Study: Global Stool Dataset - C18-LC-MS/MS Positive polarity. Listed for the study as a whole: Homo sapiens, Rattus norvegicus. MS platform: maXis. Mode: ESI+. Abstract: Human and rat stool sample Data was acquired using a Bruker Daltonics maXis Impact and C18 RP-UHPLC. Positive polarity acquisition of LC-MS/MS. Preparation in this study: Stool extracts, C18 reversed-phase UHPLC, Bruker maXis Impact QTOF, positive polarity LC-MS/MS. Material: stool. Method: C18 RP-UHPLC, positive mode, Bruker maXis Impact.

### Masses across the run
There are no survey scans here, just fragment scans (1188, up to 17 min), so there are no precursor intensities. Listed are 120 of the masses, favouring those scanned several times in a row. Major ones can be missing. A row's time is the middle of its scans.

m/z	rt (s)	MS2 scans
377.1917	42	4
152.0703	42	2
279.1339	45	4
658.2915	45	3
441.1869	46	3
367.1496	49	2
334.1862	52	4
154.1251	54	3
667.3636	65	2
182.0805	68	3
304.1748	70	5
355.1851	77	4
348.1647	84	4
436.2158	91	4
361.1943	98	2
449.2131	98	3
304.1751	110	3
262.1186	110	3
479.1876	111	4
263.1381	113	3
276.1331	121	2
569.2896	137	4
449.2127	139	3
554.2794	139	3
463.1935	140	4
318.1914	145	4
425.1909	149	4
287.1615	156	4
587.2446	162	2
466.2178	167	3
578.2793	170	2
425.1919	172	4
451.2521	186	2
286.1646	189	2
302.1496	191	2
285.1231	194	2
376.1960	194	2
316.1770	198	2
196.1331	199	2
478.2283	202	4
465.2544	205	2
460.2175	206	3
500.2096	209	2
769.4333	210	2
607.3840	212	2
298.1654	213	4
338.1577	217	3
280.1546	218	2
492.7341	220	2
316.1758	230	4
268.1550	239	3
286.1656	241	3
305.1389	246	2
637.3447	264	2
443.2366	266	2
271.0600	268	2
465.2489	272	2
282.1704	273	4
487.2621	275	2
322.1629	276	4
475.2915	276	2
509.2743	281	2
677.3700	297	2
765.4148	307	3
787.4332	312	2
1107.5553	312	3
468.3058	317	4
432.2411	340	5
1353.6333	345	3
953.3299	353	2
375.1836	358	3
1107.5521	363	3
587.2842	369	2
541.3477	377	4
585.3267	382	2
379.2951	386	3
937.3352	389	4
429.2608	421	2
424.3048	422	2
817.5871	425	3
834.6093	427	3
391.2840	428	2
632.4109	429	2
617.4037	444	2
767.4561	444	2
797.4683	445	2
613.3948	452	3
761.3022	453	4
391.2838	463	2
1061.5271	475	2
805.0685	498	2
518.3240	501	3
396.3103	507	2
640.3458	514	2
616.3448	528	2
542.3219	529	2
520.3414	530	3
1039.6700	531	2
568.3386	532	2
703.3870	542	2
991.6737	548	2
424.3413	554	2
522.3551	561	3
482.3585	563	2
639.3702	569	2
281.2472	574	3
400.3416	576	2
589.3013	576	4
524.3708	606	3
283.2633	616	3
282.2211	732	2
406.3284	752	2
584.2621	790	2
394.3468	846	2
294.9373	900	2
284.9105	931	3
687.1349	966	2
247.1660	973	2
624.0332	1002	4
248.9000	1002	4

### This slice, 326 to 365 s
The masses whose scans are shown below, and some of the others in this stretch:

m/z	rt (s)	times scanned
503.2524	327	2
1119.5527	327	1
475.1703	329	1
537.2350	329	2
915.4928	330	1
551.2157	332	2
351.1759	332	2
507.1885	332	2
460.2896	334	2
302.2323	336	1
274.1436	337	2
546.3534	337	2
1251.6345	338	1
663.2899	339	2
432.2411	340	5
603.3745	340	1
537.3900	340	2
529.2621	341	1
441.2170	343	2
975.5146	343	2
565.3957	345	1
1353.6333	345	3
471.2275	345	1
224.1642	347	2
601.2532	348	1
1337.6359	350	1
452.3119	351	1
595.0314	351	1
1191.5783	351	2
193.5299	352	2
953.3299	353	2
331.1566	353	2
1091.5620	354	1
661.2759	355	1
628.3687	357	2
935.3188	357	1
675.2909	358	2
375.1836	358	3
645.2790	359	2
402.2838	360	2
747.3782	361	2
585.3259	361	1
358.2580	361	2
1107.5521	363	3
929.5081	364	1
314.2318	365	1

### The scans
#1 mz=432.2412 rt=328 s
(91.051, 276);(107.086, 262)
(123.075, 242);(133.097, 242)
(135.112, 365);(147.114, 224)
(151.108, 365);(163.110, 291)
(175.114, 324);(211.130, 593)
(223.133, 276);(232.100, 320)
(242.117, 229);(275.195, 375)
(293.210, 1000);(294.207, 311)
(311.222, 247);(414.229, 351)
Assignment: Losses from the precursor: H2O to 414.229. Small ions: 135.112 C5H15N2O2+, 107.086 C8H11+. No confident formula. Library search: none.

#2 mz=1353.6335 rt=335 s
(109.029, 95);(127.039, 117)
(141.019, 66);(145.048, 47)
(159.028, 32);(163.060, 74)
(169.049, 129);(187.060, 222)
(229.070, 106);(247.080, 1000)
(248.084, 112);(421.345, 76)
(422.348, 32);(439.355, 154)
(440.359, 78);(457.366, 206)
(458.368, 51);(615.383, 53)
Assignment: Tentative composition C63H101O31+.
Peak formulas, by exact mass:
- 457.366 C30H49O3+
- 439.355 C30H47O2+
- 421.345 C30H45O+
- 247.080 C10H15O7+
- 229.070 C10H13O6+
- 187.060 C8H11O5+
- 169.049 C8H9O4+
- 163.060 C6H11O5+
- 145.048 C6H9O4+
- 141.019 C6H5O4+
- 127.039 C6H7O3+
- 109.029 C6H5O2+

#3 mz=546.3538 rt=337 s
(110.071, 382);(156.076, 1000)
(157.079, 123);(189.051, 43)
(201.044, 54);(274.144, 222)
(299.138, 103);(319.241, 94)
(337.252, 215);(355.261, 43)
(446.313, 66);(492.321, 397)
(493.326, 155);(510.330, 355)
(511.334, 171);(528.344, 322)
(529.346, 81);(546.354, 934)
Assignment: Putatively His-CA (C30H47N3O6, [M+H]+): CC(CCC(=O)NC(Cc1c[nH]cn1)C(=O)O)C1CCC2C3C(O)CC4CC(O)CCC4(C)C3CC(O)C12C.
Peak formulas, by exact mass:
- 546.354 precursor
- 528.344 C30H46N3O5+
- 510.330 C30H44N3O4+
- 492.321 C30H42N3O3+
- 355.261 C24H35O2+
- 337.252 C24H33O+
- 319.241 C24H31+
- 156.076 C6H10N3O2+ (*NC(Cc1c[nH]cn1)C(=O)O)
- 110.071 C5H8N3+ histidine immonium

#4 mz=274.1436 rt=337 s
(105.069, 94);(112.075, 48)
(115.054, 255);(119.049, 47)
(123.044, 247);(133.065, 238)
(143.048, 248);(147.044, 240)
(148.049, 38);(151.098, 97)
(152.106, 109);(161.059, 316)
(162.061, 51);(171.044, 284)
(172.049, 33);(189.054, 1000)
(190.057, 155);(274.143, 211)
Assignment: The ion is C16H20NO3+.
Peak formulas, by exact mass:
- 274.143 precursor
- 189.054 C11H9O3+
- 171.044 C11H7O2+
- 161.059 C10H9O2+
- 152.106 C9H14NO+
- 147.044 C9H7O2+
- 143.048 C10H7O+
- 133.065 C9H9O+
- 123.044 C7H7O2+
- 119.049 C8H7O+
- 115.054 C9H7+
- 112.075 C6H10NO+
- 105.069 C8H9+

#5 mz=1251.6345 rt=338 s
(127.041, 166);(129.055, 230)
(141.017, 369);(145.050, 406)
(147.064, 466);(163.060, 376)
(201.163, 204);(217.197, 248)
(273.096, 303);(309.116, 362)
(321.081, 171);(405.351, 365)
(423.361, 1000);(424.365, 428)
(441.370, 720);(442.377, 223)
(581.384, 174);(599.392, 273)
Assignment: Tentatively CC1OC(OC2C(OC3C(OC4C(O)C(C(=O)O)OC(OC5CCC6(C)C(CCC7(C)C6CC=C6C8CC(C)(C)CCC8(CO)C(O)CC67C)C5(C)C)C4OC4OC(CO)C(O)C(O)C4O)OC(CO)C(O)C3O)OC(C)C(O)C2O)C(O)C(O)C1O or a related isomer (C60H98O27, [M+H]+).
Peak formulas, by exact mass:
- 441.370 C30H49O2+
- 423.361 C30H47O+
- 405.351 C30H45+
- 321.081 C12H17O10+
- 309.116 C12H21O9+
- 273.096 C12H17O7+
- 201.163 C15H21+
- 163.060 C6H11O5+
- 147.064 C6H11O4+
- 145.050 C6H9O4+
- 129.055 C6H9O3+

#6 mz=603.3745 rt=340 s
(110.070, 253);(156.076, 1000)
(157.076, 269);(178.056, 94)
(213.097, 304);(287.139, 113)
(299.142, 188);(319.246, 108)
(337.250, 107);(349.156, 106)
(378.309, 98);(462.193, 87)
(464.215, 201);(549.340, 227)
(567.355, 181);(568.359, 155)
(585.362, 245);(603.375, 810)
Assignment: Ion C32H51N4O7+, likely [M+H]+ of C32H50N4O7; structure open.
Peak formulas, by exact mass:
- 603.375 precursor
- 585.362 C32H49N4O6+
- 568.359 C32H48N4O5+•
- 567.355 C32H47N4O5+
- 378.309 C22H40N3O2+
- 299.142 C22H19O+
- 287.139 C16H19N2O3+
- 157.076 C10H9N2+
- 156.076 C6H10N3O2+
- 110.070 C5H8N3+
Ranked candidates for C32H50N4O7 [M+H]+:
- 14% CC(CCC(=O)NCC(=O)NC(Cc1cnc[nH]1)C(=O)O)C1CCC2C3C(O)CC4CC(O)CCC4(C)C3CC(O)C12C (in silico)
- 8% CC(CCC(=O)NCC(=O)NC(Cc1cnc[nH]1)C(=O)O)C1CCC2C3C(O)C(O)C4CC(O)CCC4(C)C3CCC12C (in silico)
- 5% CC(CCC(=O)NCC(=O)O)C1CCC2C3C(O)CC4CC(O)CCC4(C)C3CC(NC(Cc3cnc[nH]3)C(=O)O)C12C
- 73% none of these

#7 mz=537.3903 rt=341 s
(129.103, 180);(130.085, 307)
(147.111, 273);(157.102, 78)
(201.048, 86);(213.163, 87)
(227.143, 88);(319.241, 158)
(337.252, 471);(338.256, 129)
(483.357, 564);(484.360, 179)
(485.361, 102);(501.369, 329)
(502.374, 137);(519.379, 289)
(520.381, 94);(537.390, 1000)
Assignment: Formula C30H52N2O6, ion [M+H]+. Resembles Lys-CA (O=C(O)C(CCCCN)NC(=O)CCC(C)C1CCC2C3C(O)CC4CC(O)CCC4(C)C3CC(O)C12C) but not peak for peak; possibly an isomer.
Peak formulas, by exact mass:
- 537.390 precursor
- 519.379 C30H51N2O5+
- 501.369 C30H49N2O4+
- 483.357 C30H47N2O3+
- 227.143 C16H19O+
- 213.163 C16H21+
- 130.085 C6H12NO2+
- 129.103 C6H13N2O+

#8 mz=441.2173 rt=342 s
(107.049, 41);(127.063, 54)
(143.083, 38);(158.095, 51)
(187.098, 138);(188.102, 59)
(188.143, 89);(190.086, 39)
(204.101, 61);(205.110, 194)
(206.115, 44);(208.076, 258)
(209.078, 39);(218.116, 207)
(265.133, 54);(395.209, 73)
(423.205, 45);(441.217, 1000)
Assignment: Ion C28H29N2O3+, likely [M+H]+ of C28H28N2O3; structure open.
Peak formulas, by exact mass:
- 441.217 precursor
- 423.205 C28H27N2O2+
- 395.209 C27H27N2O+
- 265.133 C17H17N2O+
- 218.116 C13H16NO2+
- 208.076 C14H10NO+
- 205.110 C12H15NO2+•
- 204.101 C12H14NO2+
- 190.086 C11H12NO2+
- 188.143 C13H18N+
- 187.098 C12H13NO+•
- 158.095 C11H12N+
- 107.049 C7H7O+

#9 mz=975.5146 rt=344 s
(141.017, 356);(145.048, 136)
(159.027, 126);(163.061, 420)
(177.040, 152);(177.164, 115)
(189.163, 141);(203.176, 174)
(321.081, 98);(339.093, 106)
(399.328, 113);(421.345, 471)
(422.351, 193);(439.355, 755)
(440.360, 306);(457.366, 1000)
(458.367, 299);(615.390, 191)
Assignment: Ion C48H79O20+, likely [M+H]+ of C48H78O20; structure open.
Peak formulas, by exact mass:
- 615.390 C36H55O8+
- 457.366 C30H49O3+
- 439.355 C30H47O2+
- 422.351 C30H46O+•
- 421.345 C30H45O+
- 321.081 C12H17O10+
- 189.163 C14H21+
- 177.164 C13H21+
- 177.040 C6H9O6+
- 163.061 C6H11O5+
- 141.017 C6H5O4+

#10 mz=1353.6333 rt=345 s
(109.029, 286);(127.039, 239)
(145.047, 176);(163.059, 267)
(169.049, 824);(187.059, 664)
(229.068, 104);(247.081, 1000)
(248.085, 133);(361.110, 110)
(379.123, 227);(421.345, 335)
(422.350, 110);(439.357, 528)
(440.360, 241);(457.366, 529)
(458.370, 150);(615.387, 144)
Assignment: Ion C63H101O31+, likely [M+H]+ of C63H100O31; structure open.
Peak formulas, by exact mass:
- 457.366 C30H49O3+
- 439.357 C30H47O2+
- 421.345 C30H45O+
- 379.123 C15H23O11+
- 361.110 C15H21O10+
- 247.081 C10H15O7+
- 187.059 C8H11O5+
- 169.049 C8H9O4+
- 163.059 C6H11O5+
- 127.039 C6H7O3+
- 109.029 C6H5O2+
Ranked candidates for C63H100O31 [M+H]+:
- 7% CC(=O)OCC1OC(OC2C(O)COC(OC3C(O)C(C)(C)CC4C5=CCC6C7(C)CCC(OC8OC(C(=O)O)C(O)C(O)C8OC8OC(CO)C(O)C(O)C8OC8OC(CO)C(O)C(O)C8O)C(C)(CO)C7CCC6(C)C5(C)CCC43C)C2O)C(O)C(O)C1OC(C)=O (in silico)
- 5% CC(=O)OCC1OC(OC2C(O)COC(OC3C(O)C(C)(C)CC4C5=CCC6C7(C)CCC(OC8OC(C(=O)O)C(O)C(O)C8OC8OC(CO)C(O)C(O)C8OC8OC(CO)C(O)C(O)C8O)C(C)(CO)C7CCC6(C)C5(C)CCC43C)C2O)C(O)C(OC(C)=O)C1O (in silico)
- 88% none of these

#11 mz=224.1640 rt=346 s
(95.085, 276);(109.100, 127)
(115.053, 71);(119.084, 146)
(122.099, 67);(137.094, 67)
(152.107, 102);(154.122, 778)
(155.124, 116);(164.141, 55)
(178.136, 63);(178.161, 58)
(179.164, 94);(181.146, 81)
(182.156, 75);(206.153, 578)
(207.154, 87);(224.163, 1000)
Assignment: The ion is C13H22NO2+. A better scan would help confirm this.
Peak formulas, by exact mass:
- 224.163 precursor
- 206.153 C13H20NO+
- 154.122 C9H16NO+
- 152.107 C9H14NO+
- 119.084 C9H11+
- 115.053 C9H7+
- 109.100 C8H13+
- 95.085 C7H11+

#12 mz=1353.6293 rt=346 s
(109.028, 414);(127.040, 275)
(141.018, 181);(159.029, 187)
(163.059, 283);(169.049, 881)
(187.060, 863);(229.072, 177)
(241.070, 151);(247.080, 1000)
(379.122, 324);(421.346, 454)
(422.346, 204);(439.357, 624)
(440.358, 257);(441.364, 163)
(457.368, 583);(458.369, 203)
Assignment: Ion C63H101O31+, likely [M+H]+ of C63H100O31; structure open.
Peak formulas, by exact mass:
- 457.368 C30H49O3+
- 439.357 C30H47O2+
- 421.346 C30H45O+
- 379.122 C15H23O11+
- 247.080 C10H15O7+
- 241.070 C11H13O6+
- 187.060 C8H11O5+
- 169.049 C8H9O4+
- 163.059 C6H11O5+
- 159.029 C6H7O5+
- 141.018 C6H5O4+
- 109.028 C6H5O2+
Ranked candidates for C63H100O31 [M+H]+:
- 7% CC(=O)OCC1OC(OC2C(O)COC(OC3C(O)C(C)(C)CC4C5=CCC6C7(C)CCC(OC8OC(C(=O)O)C(O)C(O)C8OC8OC(CO)C(O)C(O)C8OC8OC(CO)C(O)C(O)C8O)C(C)(CO)C7CCC6(C)C5(C)CCC43C)C2O)C(O)C(O)C1OC(C)=O (in silico)
- 5% CC(=O)OCC1OC(OC2C(O)COC(OC3C(O)C(C)(C)CC4C5=CCC6C7(C)CCC(OC8OC(C(=O)O)C(O)C(O)C8OC8OC(CO)C(O)C(O)C8OC8OC(CO)C(O)C(O)C8O)C(C)(CO)C7CCC6(C)C5(C)CCC43C)C2O)C(O)C(OC(C)=O)C1O (in silico)
- 88% none of these

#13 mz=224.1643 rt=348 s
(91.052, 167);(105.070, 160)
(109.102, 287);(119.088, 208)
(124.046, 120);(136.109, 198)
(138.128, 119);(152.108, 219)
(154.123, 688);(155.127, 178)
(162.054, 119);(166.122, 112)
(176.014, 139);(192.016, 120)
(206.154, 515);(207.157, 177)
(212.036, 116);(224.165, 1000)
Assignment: The ion is C13H22NO2+.

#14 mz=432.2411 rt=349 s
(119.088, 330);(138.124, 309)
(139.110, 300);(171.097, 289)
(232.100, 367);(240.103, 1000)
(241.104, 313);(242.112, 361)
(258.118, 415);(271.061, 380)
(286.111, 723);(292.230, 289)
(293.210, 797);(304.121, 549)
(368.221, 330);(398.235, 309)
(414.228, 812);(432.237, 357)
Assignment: Losses from the precursor: H2O to 414.228. No confident formula. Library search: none.

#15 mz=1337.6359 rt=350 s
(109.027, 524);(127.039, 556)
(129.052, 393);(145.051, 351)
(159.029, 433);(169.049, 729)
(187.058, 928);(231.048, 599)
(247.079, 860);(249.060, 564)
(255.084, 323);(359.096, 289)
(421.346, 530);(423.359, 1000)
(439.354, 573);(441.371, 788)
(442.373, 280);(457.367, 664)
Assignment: The ion is C63H101O30+.
Peak formulas, by exact mass:
- 457.367 C30H49O3+
- 441.371 C30H49O2+
- 439.354 C30H47O2+
- 421.346 C30H45O+
- 359.096 C15H19O10+
- 249.060 C9H13O8+
- 231.048 C9H11O7+
- 169.049 C8H9O4+
- 159.029 C6H7O5+
- 127.039 C6H7O3+
- 109.027 C6H5O2+

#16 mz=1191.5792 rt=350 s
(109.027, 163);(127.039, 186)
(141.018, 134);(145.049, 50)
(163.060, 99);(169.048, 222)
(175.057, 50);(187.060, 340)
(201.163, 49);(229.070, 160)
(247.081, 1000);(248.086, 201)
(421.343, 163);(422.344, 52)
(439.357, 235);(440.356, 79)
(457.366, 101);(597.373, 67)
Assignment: Ion C57H91O26+, likely [M+H]+ of C57H90O26; structure open.
Peak formulas, by exact mass:
- 457.366 C30H49O3+
- 439.357 C30H47O2+
- 421.343 C30H45O+
- 247.081 C10H15O7+
- 229.070 C10H13O6+
- 201.163 C15H21+
- 187.060 C8H11O5+
- 169.048 C8H9O4+
- 163.060 C6H11O5+
- 145.049 C6H9O4+
- 141.018 C6H5O4+
- 127.039 C6H7O3+
- 109.027 C6H5O2+

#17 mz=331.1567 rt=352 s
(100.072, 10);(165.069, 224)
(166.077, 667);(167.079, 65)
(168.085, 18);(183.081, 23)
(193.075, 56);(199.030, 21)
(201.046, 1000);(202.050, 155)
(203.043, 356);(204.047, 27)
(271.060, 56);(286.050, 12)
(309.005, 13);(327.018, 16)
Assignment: Likely 2-[4-[(4-chlorophenyl)-phenylmethyl]piperazin-1-yl]ethanol, OCCN1CCN(C(c2ccccc2)c2ccc(Cl)cc2)CC1 (C19H23ClN2O, [M+H]+). Class: Benzene and substituted derivatives.
Peak formulas, by exact mass:
- 201.046 C13H10Cl+ (*C(c1ccccc1)c1ccc(Cl)cc1)
- 166.077 C13H10+•
- 165.069 C13H9+
Ranked candidates for C19H23ClN2O [M+H]+:
- 73% 2-[4-[(4-chlorophenyl)-phenylmethyl]piperazin-1-yl]ethanol, OCCN1CCN(C(c2ccccc2)c2ccc(Cl)cc2)CC1
- 27% none of these

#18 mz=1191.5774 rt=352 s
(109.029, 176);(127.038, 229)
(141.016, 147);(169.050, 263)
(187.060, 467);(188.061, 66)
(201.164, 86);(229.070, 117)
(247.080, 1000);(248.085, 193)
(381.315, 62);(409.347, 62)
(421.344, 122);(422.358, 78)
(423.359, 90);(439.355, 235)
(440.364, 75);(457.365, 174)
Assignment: Ion C57H91O26+, likely [M+H]+ of C57H90O26; structure open.
Peak formulas, by exact mass:
- 457.365 C30H49O3+
- 439.355 C30H47O2+
- 423.359 C30H47O+
- 421.344 C30H45O+
- 409.347 C29H45O+
- 381.315 C27H41O+
- 247.080 C10H15O7+
- 229.070 C10H13O6+
- 201.164 C15H21+
- 187.060 C8H11O5+
- 169.050 C8H9O4+
- 127.038 C6H7O3+
- 109.029 C6H5O2+

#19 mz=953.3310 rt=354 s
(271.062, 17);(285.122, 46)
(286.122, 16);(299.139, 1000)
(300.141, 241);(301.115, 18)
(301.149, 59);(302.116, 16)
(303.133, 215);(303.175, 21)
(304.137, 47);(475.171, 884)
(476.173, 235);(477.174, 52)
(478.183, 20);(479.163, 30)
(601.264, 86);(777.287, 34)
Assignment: Ion C45H53N4O19+, likely [M+H]+ of C45H52N4O19; structure open.
Peak formulas, by exact mass:
- 475.171 C23H27N2O9+
- 303.133 C16H19N2O4+
- 299.139 C17H19N2O3+
- 285.122 C16H17N2O3+

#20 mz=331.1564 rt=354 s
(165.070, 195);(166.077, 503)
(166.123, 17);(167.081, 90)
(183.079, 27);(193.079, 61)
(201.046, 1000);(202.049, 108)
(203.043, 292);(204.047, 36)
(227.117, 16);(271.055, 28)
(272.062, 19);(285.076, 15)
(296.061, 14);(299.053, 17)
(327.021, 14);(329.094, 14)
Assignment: Likely 2-[4-[(4-chlorophenyl)-phenylmethyl]piperazin-1-yl]ethanol, OCCN1CCN(C(c2ccccc2)c2ccc(Cl)cc2)CC1 (C19H23ClN2O, [M+H]+).
Peak formulas, by exact mass:
- 201.046 C13H10Cl+ (*C(c1ccccc1)c1ccc(Cl)cc1)
- 166.077 C13H10+•
- 165.070 C13H9+
Ranked candidates for C19H23ClN2O [M+H]+:
- 73% 2-[4-[(4-chlorophenyl)-phenylmethyl]piperazin-1-yl]ethanol, OCCN1CCN(C(c2ccccc2)c2ccc(Cl)cc2)CC1
- 27% none of these

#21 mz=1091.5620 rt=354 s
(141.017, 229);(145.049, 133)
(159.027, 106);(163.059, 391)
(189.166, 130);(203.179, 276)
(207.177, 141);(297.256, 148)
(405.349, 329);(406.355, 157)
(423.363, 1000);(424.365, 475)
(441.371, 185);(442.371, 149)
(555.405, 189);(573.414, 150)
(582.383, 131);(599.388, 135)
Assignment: Ion C53H87O23+, likely [M+H]+ of C53H86O23; structure open.
Peak formulas, by exact mass:
- 441.371 C30H49O2+
- 423.363 C30H47O+
- 405.349 C30H45+
- 297.256 C22H33+
- 203.179 C15H23+
- 163.059 C6H11O5+
- 159.027 C6H7O5+
- 145.049 C6H9O4+
- 141.017 C6H5O4+
Ranked candidates for C53H86O23 [M+H]+:
- 9% CC1(C)CC(OC2OCC(O)C(O)C2O)C2(C)CCC3(C)C(=CCC4C5(C)CCC(OC6OC(C(=O)O)C(O)C(O)C6OC6OC(CO)C(O)C(O)C6OC6OC(CO)C(O)C(O)C6O)C(C)(CO)C5CCC43C)C2C1 (in silico)
- 8% CC1(C)CC2C3=CCC4C5(C)CCC(OC6OC(C(=O)O)C(O)C(O)C6OC6OC(CO)C(O)C(O)C6OC6OC(CO)C(O)C(O)C6O)C(C)(CO)C5CCC4(C)C3(C)CCC2(C)CC1OC1OCC(O)C(O)C1O
- 83% none of these

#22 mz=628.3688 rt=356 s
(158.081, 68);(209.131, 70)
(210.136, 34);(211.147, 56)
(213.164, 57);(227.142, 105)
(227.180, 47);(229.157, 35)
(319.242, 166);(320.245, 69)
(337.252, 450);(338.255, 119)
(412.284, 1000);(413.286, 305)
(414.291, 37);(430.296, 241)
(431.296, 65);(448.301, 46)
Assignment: Ion C32H54NO11+, likely [M+H]+ of C32H53NO11; structure open.

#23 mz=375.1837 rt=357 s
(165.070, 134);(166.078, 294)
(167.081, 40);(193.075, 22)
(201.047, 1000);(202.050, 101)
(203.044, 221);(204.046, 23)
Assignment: Putatively Hydroxyzine (C21H27ClN2O2, [M+H]+): OCCOCCN1CCN(C(c2ccccc2)c2ccc(Cl)cc2)CC1.
Peak formulas, by exact mass:
- 201.047 C13H10Cl+ (*C(c1ccccc1)c1ccc(Cl)cc1)
- 193.075 C13H9N2+
- 166.078 C13H10+•
- 165.070 C13H9+

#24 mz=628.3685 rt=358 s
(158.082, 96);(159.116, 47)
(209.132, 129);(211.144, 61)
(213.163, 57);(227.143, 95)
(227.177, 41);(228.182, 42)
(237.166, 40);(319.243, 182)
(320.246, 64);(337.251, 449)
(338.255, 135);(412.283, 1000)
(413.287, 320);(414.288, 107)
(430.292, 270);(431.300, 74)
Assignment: The ion is C32H54NO11+. Class: Steroids and steroid derivatives.
Peak formulas, by exact mass:
- 431.300 C23H43O7+
- 412.283 C23H40O6+•
- 337.251 C24H33O+
- 319.243 C24H31+
- 227.143 C16H19O+
- 213.163 C16H21+
- 209.132 C16H17+
- 159.116 C12H15+

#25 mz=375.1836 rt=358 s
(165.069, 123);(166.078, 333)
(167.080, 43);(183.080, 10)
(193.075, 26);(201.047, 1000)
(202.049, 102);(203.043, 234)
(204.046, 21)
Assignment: Neutral formula C21H27ClN2O2 ([M+H]+); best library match Hydroxyzine, SMILES OCCOCCN1CCN(C(c2ccccc2)c2ccc(Cl)cc2)CC1. No standard was run, so an isomer is possible.
Peak formulas, by exact mass:
- 201.047 C13H10Cl+ (*C(c1ccccc1)c1ccc(Cl)cc1)
- 193.075 C13H9N2+
- 183.080 C13H11O+
- 166.078 C13H10+•
- 165.069 C13H9+

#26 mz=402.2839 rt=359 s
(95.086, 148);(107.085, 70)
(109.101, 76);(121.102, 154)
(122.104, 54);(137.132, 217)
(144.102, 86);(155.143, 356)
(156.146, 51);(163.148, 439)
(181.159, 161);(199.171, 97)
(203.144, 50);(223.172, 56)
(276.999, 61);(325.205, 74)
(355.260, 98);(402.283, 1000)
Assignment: Ion C21H40NO6+, likely [M+H]+ of C21H39NO6; structure open.
Peak formulas, by exact mass:
- 402.283 precursor
- 203.144 C14H19O+
- 181.159 C12H21O+
- 163.148 C12H19+
- 155.143 C10H19O+
- 144.102 C7H14NO2+
- 137.132 C10H17+
- 121.102 C9H13+
- 109.101 C8H13+
- 107.085 C8H11+
- 95.086 C7H11+

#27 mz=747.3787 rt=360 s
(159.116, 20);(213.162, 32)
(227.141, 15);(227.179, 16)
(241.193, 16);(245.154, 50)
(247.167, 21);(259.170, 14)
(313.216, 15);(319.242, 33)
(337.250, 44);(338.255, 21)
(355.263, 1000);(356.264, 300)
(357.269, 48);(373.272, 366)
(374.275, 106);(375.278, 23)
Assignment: The ion is C36H59O16+.
Peak formulas, by exact mass:
- 373.272 C24H37O3+
- 355.263 C24H35O2+
- 337.250 C24H33O+
- 245.154 C16H21O2+

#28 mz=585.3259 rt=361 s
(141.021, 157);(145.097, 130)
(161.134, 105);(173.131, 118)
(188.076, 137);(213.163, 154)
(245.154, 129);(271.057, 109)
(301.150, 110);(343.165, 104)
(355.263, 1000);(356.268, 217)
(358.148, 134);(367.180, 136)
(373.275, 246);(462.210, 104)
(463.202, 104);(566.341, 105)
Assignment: Tentatively Cholic acid glucuronide, CC(CCC(=O)O)C1CCC2C3C(O)CC4CC(OC5OC(C(=O)O)C(O)C(O)C5O)CCC4(C)C3CC(O)C12C or a related isomer (C30H48O11, [M+H]+).

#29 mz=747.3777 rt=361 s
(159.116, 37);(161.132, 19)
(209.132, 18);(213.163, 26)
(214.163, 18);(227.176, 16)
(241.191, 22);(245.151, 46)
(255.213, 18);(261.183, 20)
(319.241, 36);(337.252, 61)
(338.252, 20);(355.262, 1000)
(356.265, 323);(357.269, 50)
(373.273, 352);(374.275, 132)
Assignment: The ion is C36H59O16+.
Peak formulas, by exact mass:
- 373.273 C24H37O3+
- 355.262 C24H35O2+
- 337.252 C24H33O+

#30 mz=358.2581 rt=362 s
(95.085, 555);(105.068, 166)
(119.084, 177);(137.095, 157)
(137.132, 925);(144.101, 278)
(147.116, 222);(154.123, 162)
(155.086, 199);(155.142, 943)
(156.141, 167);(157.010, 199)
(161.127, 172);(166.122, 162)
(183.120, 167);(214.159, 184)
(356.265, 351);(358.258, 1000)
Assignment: Tentative composition C19H36NO5+. A better scan would help confirm this.

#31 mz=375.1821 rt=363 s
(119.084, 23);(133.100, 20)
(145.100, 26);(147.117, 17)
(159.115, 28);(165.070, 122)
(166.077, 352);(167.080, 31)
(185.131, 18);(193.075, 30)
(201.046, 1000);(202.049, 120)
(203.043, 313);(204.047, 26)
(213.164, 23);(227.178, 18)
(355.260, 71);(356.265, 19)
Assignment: Level 2: Hydroxyzine | C21H27ClN2O2 | [M+H]+ | OCCOCCN1CCN(C(c2ccccc2)c2ccc(Cl)cc2)CC1 No standard was run, so an isomer is possible.
Peak formulas, by exact mass:
- 201.046 C13H10Cl+ (*C(c1ccccc1)c1ccc(Cl)cc1)
- 193.075 C13H9N2+
- 166.077 C13H10+•
- 165.070 C13H9+

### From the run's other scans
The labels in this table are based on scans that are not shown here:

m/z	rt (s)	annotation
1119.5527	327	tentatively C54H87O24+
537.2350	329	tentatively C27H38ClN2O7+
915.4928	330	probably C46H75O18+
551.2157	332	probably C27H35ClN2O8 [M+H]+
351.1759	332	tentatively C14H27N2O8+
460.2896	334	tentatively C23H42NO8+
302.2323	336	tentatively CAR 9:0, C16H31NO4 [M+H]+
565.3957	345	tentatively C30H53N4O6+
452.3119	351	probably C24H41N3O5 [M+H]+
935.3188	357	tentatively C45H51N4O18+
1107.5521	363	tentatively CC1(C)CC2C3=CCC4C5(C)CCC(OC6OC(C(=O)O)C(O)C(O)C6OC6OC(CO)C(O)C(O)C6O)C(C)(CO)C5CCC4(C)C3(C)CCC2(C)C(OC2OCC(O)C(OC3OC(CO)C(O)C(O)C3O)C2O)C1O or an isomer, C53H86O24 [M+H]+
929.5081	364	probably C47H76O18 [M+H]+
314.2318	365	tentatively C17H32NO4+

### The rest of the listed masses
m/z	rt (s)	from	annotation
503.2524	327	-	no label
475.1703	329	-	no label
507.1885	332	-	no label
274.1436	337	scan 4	C16H20NO3+
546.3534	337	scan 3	putatively His-CA, C30H47N3O6 [M+H]+
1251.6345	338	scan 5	tentatively CC1OC(OC2C(OC3C(OC4C(O)C(C(=O)O)OC(OC5CCC6(C)C(CCC7(C)C6CC=C6C8CC(C)(C)CCC8(CO)C(O)CC67C)C5(C)C)C4OC4OC(CO)C(O)C(O)C4O)OC(CO)C(O)C3O)OC(C)C(O)C2O)C(O)C(O)C1O or an isomer, C60H98O27 [M+H]+
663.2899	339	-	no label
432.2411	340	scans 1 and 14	no label
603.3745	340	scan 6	probably C32H50N4O7 [M+H]+
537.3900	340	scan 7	tentatively Lys-CA or an isomer, C30H52N2O6 [M+H]+
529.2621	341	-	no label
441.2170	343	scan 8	probably C28H28N2O3 [M+H]+
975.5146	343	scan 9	probably C48H78O20 [M+H]+
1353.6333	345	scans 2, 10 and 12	probably C63H100O31 [M+H]+
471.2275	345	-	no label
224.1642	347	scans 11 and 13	probably C13H22NO2+
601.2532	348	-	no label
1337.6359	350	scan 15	C63H101O30+
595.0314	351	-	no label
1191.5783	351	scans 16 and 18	probably C57H90O26 [M+H]+
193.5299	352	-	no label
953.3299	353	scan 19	probably C45H52N4O19 [M+H]+
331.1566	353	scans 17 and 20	likely 2-[4-[(4-chlorophenyl)-phenylmethyl]piperazin-1-yl]ethanol, C19H23ClN2O [M+H]+
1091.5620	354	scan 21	probably C53H86O23 [M+H]+
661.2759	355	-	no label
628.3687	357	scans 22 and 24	probably C32H53NO11 [M+H]+
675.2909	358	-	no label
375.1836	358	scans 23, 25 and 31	putatively Hydroxyzine, C21H27ClN2O2 [M+H]+
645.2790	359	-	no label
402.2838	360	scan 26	probably C21H39NO6 [M+H]+
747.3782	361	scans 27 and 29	C36H59O16+
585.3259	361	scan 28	tentatively Cholic acid glucuronide or an isomer, C30H48O11 [M+H]+
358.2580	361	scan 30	tentatively C19H36NO5+